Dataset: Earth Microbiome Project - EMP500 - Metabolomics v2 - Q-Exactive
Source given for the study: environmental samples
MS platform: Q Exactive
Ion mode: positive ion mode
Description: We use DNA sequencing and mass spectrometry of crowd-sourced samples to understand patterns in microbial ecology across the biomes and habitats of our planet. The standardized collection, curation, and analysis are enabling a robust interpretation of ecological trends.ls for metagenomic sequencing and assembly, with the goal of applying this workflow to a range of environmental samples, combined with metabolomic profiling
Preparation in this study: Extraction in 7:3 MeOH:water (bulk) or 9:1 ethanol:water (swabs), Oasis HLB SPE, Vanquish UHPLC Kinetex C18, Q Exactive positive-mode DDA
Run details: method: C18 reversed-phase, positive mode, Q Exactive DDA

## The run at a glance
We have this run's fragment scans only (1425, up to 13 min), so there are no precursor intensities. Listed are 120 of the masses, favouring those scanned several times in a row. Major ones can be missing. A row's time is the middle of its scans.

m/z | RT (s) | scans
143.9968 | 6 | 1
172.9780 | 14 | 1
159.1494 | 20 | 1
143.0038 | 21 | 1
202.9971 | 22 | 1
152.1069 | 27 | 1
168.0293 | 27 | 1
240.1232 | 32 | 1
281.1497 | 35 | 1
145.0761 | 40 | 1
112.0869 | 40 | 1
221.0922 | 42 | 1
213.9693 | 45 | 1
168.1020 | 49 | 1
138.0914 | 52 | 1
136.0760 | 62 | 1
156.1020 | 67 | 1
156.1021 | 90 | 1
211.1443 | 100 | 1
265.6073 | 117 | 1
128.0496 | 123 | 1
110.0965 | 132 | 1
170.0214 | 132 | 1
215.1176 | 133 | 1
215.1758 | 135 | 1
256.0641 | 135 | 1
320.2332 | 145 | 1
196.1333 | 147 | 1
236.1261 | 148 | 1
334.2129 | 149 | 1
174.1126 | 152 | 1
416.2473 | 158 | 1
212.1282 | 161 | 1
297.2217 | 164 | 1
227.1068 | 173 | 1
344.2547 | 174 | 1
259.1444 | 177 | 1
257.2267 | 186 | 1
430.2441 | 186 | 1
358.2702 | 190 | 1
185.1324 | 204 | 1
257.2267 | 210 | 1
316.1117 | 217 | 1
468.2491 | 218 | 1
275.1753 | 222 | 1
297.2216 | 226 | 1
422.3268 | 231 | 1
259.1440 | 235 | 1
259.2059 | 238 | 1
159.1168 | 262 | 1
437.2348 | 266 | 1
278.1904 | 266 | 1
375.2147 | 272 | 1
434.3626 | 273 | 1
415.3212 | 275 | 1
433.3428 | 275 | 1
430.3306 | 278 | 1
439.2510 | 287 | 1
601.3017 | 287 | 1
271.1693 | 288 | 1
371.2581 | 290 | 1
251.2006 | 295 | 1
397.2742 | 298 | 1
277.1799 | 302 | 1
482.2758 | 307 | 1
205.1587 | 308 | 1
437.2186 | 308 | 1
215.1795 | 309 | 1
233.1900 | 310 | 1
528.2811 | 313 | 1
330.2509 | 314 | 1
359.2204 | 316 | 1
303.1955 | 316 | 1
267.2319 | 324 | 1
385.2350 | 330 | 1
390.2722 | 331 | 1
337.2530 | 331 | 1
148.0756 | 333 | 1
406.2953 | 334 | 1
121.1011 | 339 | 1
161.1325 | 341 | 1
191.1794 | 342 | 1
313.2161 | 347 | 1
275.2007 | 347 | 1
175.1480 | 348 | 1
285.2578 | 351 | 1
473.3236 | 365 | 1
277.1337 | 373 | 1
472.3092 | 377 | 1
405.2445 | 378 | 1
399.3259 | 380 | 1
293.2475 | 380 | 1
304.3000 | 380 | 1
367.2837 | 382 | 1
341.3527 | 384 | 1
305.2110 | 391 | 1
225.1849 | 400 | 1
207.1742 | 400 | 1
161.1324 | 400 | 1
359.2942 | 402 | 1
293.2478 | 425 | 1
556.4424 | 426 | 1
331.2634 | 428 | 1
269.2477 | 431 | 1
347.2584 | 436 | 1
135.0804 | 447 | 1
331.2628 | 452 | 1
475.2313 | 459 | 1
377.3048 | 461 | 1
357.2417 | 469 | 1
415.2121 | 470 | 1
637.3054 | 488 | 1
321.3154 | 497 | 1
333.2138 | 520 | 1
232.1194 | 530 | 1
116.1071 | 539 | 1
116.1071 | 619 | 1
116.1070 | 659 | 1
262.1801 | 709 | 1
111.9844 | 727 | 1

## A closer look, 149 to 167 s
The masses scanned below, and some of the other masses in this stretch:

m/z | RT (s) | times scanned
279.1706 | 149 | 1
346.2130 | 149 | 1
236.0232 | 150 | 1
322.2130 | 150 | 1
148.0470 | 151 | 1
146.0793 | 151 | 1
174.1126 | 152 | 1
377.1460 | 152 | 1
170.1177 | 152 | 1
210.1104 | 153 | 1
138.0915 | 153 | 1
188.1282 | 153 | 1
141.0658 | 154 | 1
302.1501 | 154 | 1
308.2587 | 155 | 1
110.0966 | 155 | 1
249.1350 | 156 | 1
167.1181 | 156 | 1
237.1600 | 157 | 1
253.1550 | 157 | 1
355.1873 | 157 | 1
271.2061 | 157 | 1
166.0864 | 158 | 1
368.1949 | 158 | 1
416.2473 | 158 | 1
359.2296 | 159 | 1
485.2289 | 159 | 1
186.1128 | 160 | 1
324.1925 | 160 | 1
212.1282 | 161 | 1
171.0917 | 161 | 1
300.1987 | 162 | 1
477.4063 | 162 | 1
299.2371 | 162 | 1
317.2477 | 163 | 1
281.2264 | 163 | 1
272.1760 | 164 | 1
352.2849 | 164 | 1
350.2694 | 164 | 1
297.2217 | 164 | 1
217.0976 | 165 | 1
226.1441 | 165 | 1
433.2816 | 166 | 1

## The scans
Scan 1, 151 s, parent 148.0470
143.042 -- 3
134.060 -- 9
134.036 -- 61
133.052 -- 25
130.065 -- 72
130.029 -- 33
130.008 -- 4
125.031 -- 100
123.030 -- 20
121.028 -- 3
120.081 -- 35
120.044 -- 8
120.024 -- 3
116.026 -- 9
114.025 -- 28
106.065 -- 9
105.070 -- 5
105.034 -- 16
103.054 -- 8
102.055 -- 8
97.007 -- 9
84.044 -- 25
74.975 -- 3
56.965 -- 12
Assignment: Low-mass fragments fit 102.055 C4H8NO2+, 84.044 C4H6NO+.

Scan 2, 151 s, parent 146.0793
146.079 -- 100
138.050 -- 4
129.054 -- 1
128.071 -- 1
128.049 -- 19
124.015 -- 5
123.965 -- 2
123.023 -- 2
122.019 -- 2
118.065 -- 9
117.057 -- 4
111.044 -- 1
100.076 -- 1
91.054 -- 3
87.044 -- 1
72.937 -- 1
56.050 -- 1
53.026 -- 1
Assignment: Low-mass fragments fit 128.071 C6H10NO2+, 100.076 C5H10NO+.

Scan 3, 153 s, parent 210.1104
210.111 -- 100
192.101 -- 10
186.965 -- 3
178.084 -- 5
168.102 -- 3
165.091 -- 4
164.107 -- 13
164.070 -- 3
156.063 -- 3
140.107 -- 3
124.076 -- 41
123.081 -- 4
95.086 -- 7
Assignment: Ion C9H17NNaO3+, likely [M+Na]+ of C9H17NO3; structure open. This ion alone may not settle the call. Confidence 0.92.
Peak assignments:
  95.086 = C7H11+
  123.081 = C8H11O+
  124.076 = C7H10NO+
  140.107 = C8H14NO+
  156.063 = C5H11NNaO3+
  168.102 = C9H14NO2+
  178.084 = C8H13NNaO2+
  210.111 = C9H17NNaO3+ (precursor)

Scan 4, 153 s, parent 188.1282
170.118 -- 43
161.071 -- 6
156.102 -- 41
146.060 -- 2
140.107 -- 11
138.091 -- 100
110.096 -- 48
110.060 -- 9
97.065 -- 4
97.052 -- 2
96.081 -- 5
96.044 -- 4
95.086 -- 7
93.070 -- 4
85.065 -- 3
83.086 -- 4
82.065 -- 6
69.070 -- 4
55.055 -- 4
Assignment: Elutes with scan 3, and the two masses fit one molecule, C9H17NO3, as [M+Na]+ there and [M+H]+ here. That would make the ion C9H18NO3+.
Peak assignments:
  69.070 = C5H9+
  82.065 = C5H8N+
  83.086 = C6H11+
  93.070 = C7H9+
  95.086 = C7H11+
  96.044 = C5H6NO+
  96.081 = C6H10N+
  110.060 = C6H8NO+
  110.096 = C7H12N+
  138.091 = C8H12NO+
  140.107 = C8H14NO+
  156.102 = C8H14NO2+
  170.118 = C9H16NO2+

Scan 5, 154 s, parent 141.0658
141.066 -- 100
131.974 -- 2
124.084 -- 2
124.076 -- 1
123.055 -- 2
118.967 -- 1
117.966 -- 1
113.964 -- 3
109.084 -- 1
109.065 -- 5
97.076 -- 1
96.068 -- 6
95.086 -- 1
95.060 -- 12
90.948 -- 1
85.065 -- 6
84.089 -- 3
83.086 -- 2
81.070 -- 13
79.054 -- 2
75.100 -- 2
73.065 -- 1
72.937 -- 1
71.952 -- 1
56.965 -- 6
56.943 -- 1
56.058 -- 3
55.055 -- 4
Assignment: Ion C6H9N2O2+, likely [M+H]+ of C6H8N2O2; structure open.

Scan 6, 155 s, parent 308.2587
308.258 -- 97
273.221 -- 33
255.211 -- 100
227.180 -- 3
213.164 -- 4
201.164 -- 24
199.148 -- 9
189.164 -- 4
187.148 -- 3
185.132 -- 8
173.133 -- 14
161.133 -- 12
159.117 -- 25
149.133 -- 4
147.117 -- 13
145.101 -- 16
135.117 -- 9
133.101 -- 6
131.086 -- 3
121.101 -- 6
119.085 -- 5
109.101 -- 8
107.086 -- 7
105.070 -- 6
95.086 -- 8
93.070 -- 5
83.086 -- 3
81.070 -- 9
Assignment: Composition C19H34NO2+; not identified further. Confidence 1.00.
Peak assignments:
  81.070 = C6H9+
  93.070 = C7H9+
  95.086 = C7H11+
  105.070 = C8H9+
  107.086 = C8H11+
  109.101 = C8H13+
  119.085 = C9H11+
  149.133 = C11H17+
  159.117 = C12H15+
  161.133 = C12H17+
  213.164 = C16H21+
  255.211 = C19H27+
  273.221 = C19H29O+
  308.258 = C19H34NO2+ (precursor)

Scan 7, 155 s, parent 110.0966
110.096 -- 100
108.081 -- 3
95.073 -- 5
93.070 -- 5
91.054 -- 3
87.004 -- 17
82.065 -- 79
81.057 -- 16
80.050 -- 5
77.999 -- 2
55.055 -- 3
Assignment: Ion C7H12N+, likely [M+H]+ of C7H11N; structure open. Confidence 0.98.
Peak assignments:
  55.055 = C4H7+
  80.050 = C5H6N+
  82.065 = C5H8N+
  93.070 = C7H9+
  110.096 = C7H12N+ (precursor)

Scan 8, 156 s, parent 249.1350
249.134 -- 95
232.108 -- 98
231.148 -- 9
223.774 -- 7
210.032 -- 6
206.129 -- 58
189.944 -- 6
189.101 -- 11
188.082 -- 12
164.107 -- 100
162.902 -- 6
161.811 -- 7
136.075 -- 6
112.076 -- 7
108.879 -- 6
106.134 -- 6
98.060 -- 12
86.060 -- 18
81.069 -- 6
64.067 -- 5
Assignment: Candidate ion formulas, none certain: C12H17N4O2+ 0.91. Top candidate: [M+H]+ of C12H16N4O2. Assuming C12H17N4O2+: fragment formulas: 232.108 C12H14N3O2+, 206.129 C11H16N3O+, 189.101 C11H13N2O+, 188.082 C10H10N3O+, 164.107 C10H14NO+, 136.075 C8H10NO+, 112.076 C6H10NO+, 98.060 C5H8NO+, 86.060 C4H8NO+, 81.069 C6H9+. Losses from the precursor: NH3 to 232.108, HNCO to 206.129.

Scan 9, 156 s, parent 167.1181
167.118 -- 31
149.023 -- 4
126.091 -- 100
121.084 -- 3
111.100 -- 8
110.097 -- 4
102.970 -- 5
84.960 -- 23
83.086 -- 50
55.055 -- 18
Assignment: Composition C9H15N2O+; not identified further. Confidence 1.00.
Peak assignments:
  55.055 = C4H7+
  83.086 = C6H11+
  126.091 = C7H12NO+
  167.118 = C9H15N2O+ (precursor)

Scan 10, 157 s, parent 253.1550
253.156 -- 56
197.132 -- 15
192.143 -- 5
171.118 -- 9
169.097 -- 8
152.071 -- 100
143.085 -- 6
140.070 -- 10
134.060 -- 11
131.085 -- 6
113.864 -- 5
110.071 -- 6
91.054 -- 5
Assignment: Ion C13H21N2O3+, likely [M+H]+ of C13H20N2O3; structure open. Confidence 0.91.
Peak assignments:
  91.054 = C7H7+
  131.085 = C10H11+
  134.060 = C8H8NO+
  140.070 = C7H10NO2+
  143.085 = C11H11+
  152.071 = C8H10NO2+
  169.097 = C8H13N2O2+
  253.156 = C13H21N2O3+ (precursor)

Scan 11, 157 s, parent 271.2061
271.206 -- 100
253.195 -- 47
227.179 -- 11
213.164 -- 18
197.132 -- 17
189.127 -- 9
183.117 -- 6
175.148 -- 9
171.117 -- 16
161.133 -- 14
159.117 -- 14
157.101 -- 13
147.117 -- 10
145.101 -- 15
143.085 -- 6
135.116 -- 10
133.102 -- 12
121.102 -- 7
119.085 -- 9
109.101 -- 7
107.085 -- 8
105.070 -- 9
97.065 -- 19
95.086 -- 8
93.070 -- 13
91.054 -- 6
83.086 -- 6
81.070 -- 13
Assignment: Composition C19H27O+; not identified further. Confidence 1.00.
Peak assignments:
  81.070 = C6H9+
  83.086 = C6H11+
  91.054 = C7H7+
  93.070 = C7H9+
  95.086 = C7H11+
  97.065 = C6H9O+
  105.070 = C8H9+
  107.085 = C8H11+
  109.101 = C8H13+
  119.085 = C9H11+
  143.085 = C11H11+
  157.101 = C12H13+
  159.117 = C12H15+
  161.133 = C12H17+
  171.117 = C13H15+
  175.148 = C13H19+
  183.117 = C14H15+
  189.127 = C13H17O+
  197.132 = C15H17+
  213.164 = C16H21+
  227.179 = C17H23+
  253.195 = C19H25+
  271.206 = C19H27O+ (precursor)

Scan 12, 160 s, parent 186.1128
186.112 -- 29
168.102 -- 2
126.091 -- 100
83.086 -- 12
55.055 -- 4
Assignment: Composition C9H16NO3+; not identified further. Confidence 0.99.
Peak assignments:
  55.055 = C4H7+
  83.086 = C6H11+
  126.091 = C7H12NO+
  186.112 = C9H16NO3+ (precursor)

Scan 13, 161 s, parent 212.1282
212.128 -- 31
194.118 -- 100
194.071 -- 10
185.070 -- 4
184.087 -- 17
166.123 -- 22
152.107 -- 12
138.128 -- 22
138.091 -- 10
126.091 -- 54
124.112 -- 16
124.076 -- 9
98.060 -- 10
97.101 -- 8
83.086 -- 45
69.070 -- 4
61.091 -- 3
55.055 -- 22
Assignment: Ion C11H18NO3+, likely [M+H]+ of C11H17NO3; structure open. Confidence 0.83.
Peak assignments:
  55.055 = C4H7+
  69.070 = C5H9+
  83.086 = C6H11+
  97.101 = C7H13+
  98.060 = C5H8NO+
  124.076 = C7H10NO+
  124.112 = C8H14N+
  126.091 = C7H12NO+
  138.091 = C8H12NO+
  138.128 = C9H16N+
  152.107 = C9H14NO+
  166.123 = C10H16NO+
  194.118 = C11H16NO2+
  212.128 = C11H18NO3+ (precursor)

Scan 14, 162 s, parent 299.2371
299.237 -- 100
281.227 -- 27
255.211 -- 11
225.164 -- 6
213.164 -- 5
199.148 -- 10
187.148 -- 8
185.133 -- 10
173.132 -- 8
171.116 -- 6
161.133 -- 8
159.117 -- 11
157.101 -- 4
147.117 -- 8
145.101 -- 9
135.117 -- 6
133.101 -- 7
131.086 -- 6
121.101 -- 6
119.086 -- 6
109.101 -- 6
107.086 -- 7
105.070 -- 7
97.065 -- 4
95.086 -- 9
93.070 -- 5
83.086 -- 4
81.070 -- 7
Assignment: Composition C21H31O+; not identified further. Confidence 1.00.
Peak assignments:
  81.070 = C6H9+
  83.086 = C6H11+
  93.070 = C7H9+
  95.086 = C7H11+
  97.065 = C6H9O+
  105.070 = C8H9+
  107.086 = C8H11+
  109.101 = C8H13+
  119.086 = C9H11+
  131.086 = C10H11+
  157.101 = C12H13+
  159.117 = C12H15+
  161.133 = C12H17+
  171.116 = C13H15+
  173.132 = C13H17+
  185.133 = C14H17+
  187.148 = C14H19+
  199.148 = C15H19+
  213.164 = C16H21+
  225.164 = C17H21+
  255.211 = C19H27+
  281.227 = C21H29+
  299.237 = C21H31O+ (precursor)

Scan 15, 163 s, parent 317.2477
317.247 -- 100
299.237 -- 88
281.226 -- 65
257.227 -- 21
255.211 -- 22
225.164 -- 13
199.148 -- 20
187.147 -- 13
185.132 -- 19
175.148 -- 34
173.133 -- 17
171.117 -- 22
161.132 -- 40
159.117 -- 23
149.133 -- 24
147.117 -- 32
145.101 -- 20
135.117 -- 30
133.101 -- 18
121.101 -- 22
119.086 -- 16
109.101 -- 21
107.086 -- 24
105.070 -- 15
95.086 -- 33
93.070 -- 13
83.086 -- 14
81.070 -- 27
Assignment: Losses from the precursor: H2O to 299.237, 2 H2O to 281.226, C2H4O2 to 257.227. Low-mass fragments fit 173.133 C13H17+, 171.117 C13H15+, 161.132 C12H17+, 159.117 C12H15+, 149.133 C11H17+, 119.086 C9H11+, 109.101 C8H13+, 107.086 C8H11+, 105.070 C8H9+, 95.086 C7H11+, 93.070 C7H9+, 83.086 C6H11+, 81.070 C6H9+.

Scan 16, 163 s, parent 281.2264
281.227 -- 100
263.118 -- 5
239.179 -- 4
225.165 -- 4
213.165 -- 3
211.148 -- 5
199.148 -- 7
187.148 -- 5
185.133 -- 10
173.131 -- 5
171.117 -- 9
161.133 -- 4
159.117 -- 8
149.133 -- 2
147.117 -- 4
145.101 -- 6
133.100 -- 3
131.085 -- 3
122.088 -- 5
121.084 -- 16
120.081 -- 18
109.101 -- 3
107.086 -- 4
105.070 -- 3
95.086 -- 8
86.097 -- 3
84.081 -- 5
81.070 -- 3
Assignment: Losses from the precursor: C3H6 to 239.179, C5H8 to 213.165. Low-mass fragments fit 171.117 C13H15+, 159.117 C12H15+, 131.085 C10H11+, 109.101 C8H13+, 107.086 C8H11+, 105.070 C8H9+, 95.086 C7H11+, 81.070 C6H9+.

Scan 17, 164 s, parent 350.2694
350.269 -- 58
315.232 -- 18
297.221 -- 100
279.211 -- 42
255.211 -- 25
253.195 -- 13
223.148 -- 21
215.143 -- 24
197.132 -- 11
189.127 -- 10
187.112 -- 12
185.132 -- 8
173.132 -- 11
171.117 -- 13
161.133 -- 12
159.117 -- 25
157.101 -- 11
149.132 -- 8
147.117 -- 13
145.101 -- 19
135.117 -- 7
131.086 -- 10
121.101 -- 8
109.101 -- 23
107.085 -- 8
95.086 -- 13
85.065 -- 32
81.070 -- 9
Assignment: Ion C21H36NO3+, likely [M+NH4]+ of C21H32O3; structure open. Confidence 0.73.
Peak assignments:
  81.070 = C6H9+
  85.065 = C5H9O+
  95.086 = C7H11+
  107.085 = C8H11+
  109.101 = C8H13+
  131.086 = C10H11+
  149.132 = C11H17+
  157.101 = C12H13+
  159.117 = C12H15+
  161.133 = C12H17+
  171.117 = C13H15+
  173.132 = C13H17+
  185.132 = C14H17+
  187.112 = C13H15O+
  189.127 = C13H17O+
  253.195 = C19H25+
  255.211 = C19H27+
  279.211 = C21H27+
  297.221 = C21H29O+
  315.232 = C21H31O2+
  350.269 = C21H36NO3+ (precursor)
Ranked candidates for C21H32O3 [M+NH4]+:
  11alpha-Hydroxy-5beta-pregnane-3,20-dione, CC(=O)C1CCC2C3CCC4CC(=O)CCC4(C)C3C(O)CC12C, p=0.10
  CC(=O)C1CCC2C3CC4OC45CC(O)CCC5(C)C3CCC12C, p=0.06
  something else, p=0.84

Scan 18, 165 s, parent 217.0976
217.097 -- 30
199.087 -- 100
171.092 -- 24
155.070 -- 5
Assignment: Ion C12H13N2O2+, likely [M+H]+ of C12H12N2O2; structure open. Confidence 0.91.
Peak assignments:
  171.092 = C11H11N2+
  199.087 = C12H11N2O+
  217.097 = C12H13N2O2+ (precursor)

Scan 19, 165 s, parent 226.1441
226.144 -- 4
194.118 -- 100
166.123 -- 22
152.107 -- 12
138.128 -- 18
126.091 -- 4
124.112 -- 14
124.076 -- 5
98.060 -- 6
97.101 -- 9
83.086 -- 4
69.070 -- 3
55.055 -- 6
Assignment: Ion C12H20NO3+, likely [M+H]+ of C12H19NO3; structure open. Confidence 0.88.
Peak assignments:
  55.055 = C4H7+
  97.101 = C7H13+
  98.060 = C5H8NO+
  124.076 = C7H10NO+
  124.112 = C8H14N+
  126.091 = C7H12NO+
  138.128 = C9H16N+
  152.107 = C9H14NO+
  166.123 = C10H16NO+
  194.118 = C11H16NO2+
  226.144 = C12H20NO3+ (precursor)

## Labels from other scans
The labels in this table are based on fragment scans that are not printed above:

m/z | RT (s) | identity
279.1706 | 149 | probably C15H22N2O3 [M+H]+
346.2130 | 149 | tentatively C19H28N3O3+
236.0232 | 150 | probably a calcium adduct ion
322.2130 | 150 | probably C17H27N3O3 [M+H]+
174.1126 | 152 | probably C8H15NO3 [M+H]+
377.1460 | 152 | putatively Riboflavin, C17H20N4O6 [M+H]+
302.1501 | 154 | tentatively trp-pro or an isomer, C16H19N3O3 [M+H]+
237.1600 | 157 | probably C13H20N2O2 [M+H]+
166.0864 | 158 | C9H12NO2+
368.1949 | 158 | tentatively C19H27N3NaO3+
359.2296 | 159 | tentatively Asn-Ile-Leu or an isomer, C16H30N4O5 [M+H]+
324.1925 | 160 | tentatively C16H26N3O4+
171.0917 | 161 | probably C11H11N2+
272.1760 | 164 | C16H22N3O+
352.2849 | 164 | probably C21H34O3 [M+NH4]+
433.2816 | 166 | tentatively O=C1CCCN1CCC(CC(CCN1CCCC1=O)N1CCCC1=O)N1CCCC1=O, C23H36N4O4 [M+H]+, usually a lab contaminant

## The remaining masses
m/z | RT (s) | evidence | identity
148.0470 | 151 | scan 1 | not assigned
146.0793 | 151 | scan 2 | not assigned
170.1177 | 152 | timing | probably [M+H-H2O]+ of the molecule that gives 188.1282 (C9H17NO3)
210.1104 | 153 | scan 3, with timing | probably [M+Na]+ of the molecule that gives 188.1282 (C9H17NO3)
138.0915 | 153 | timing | probably [M+H-2H2O]+ of the molecule that gives 174.1126 (C8H15NO3)
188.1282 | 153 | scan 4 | probably C9H17NO3 [M+H]+
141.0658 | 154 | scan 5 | probably C6H8N2O2 [M+H]+
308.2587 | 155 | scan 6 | C19H34NO2+
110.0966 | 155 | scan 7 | probably C7H11N [M+H]+
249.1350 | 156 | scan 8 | not assigned
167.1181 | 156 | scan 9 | C9H15N2O+
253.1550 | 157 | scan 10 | probably C13H20N2O3 [M+H]+
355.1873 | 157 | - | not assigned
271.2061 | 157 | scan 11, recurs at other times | C19H27O+ (perhaps background, or a peak's tail)
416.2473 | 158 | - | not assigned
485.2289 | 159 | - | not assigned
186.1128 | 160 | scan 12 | C9H16NO3+
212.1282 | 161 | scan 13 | probably C11H17NO3 [M+H]+
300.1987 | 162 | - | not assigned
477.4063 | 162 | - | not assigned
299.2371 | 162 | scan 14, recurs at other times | C21H31O+ (perhaps background, or a peak's tail)
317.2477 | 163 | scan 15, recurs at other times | not assigned (perhaps background, or a peak's tail)
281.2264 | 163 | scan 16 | not assigned
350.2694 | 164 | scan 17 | probably C21H32O3 [M+NH4]+
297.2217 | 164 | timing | probably [M+H-2H2O]+ of the molecule that gives 350.2694 (C21H32O3)
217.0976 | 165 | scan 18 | probably C12H12N2O2 [M+H]+
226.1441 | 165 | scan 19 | probably C12H19NO3 [M+H]+

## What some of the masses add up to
- At 152 s, 2 masses probably come from one molecule, C8H15NO3: 174.1126 [M+H]+ and 138.0915 [M+H-2H2O]+.
- At 153 s, 3 masses probably come from one molecule, C9H17NO3: 188.1282 [M+H]+, 210.1104 [M+Na]+ and 170.1177 [M+H-H2O]+.
- At 164 s, 2 masses probably come from one molecule, C21H32O3: 350.2694 [M+NH4]+ and 297.2217 [M+H-2H2O]+.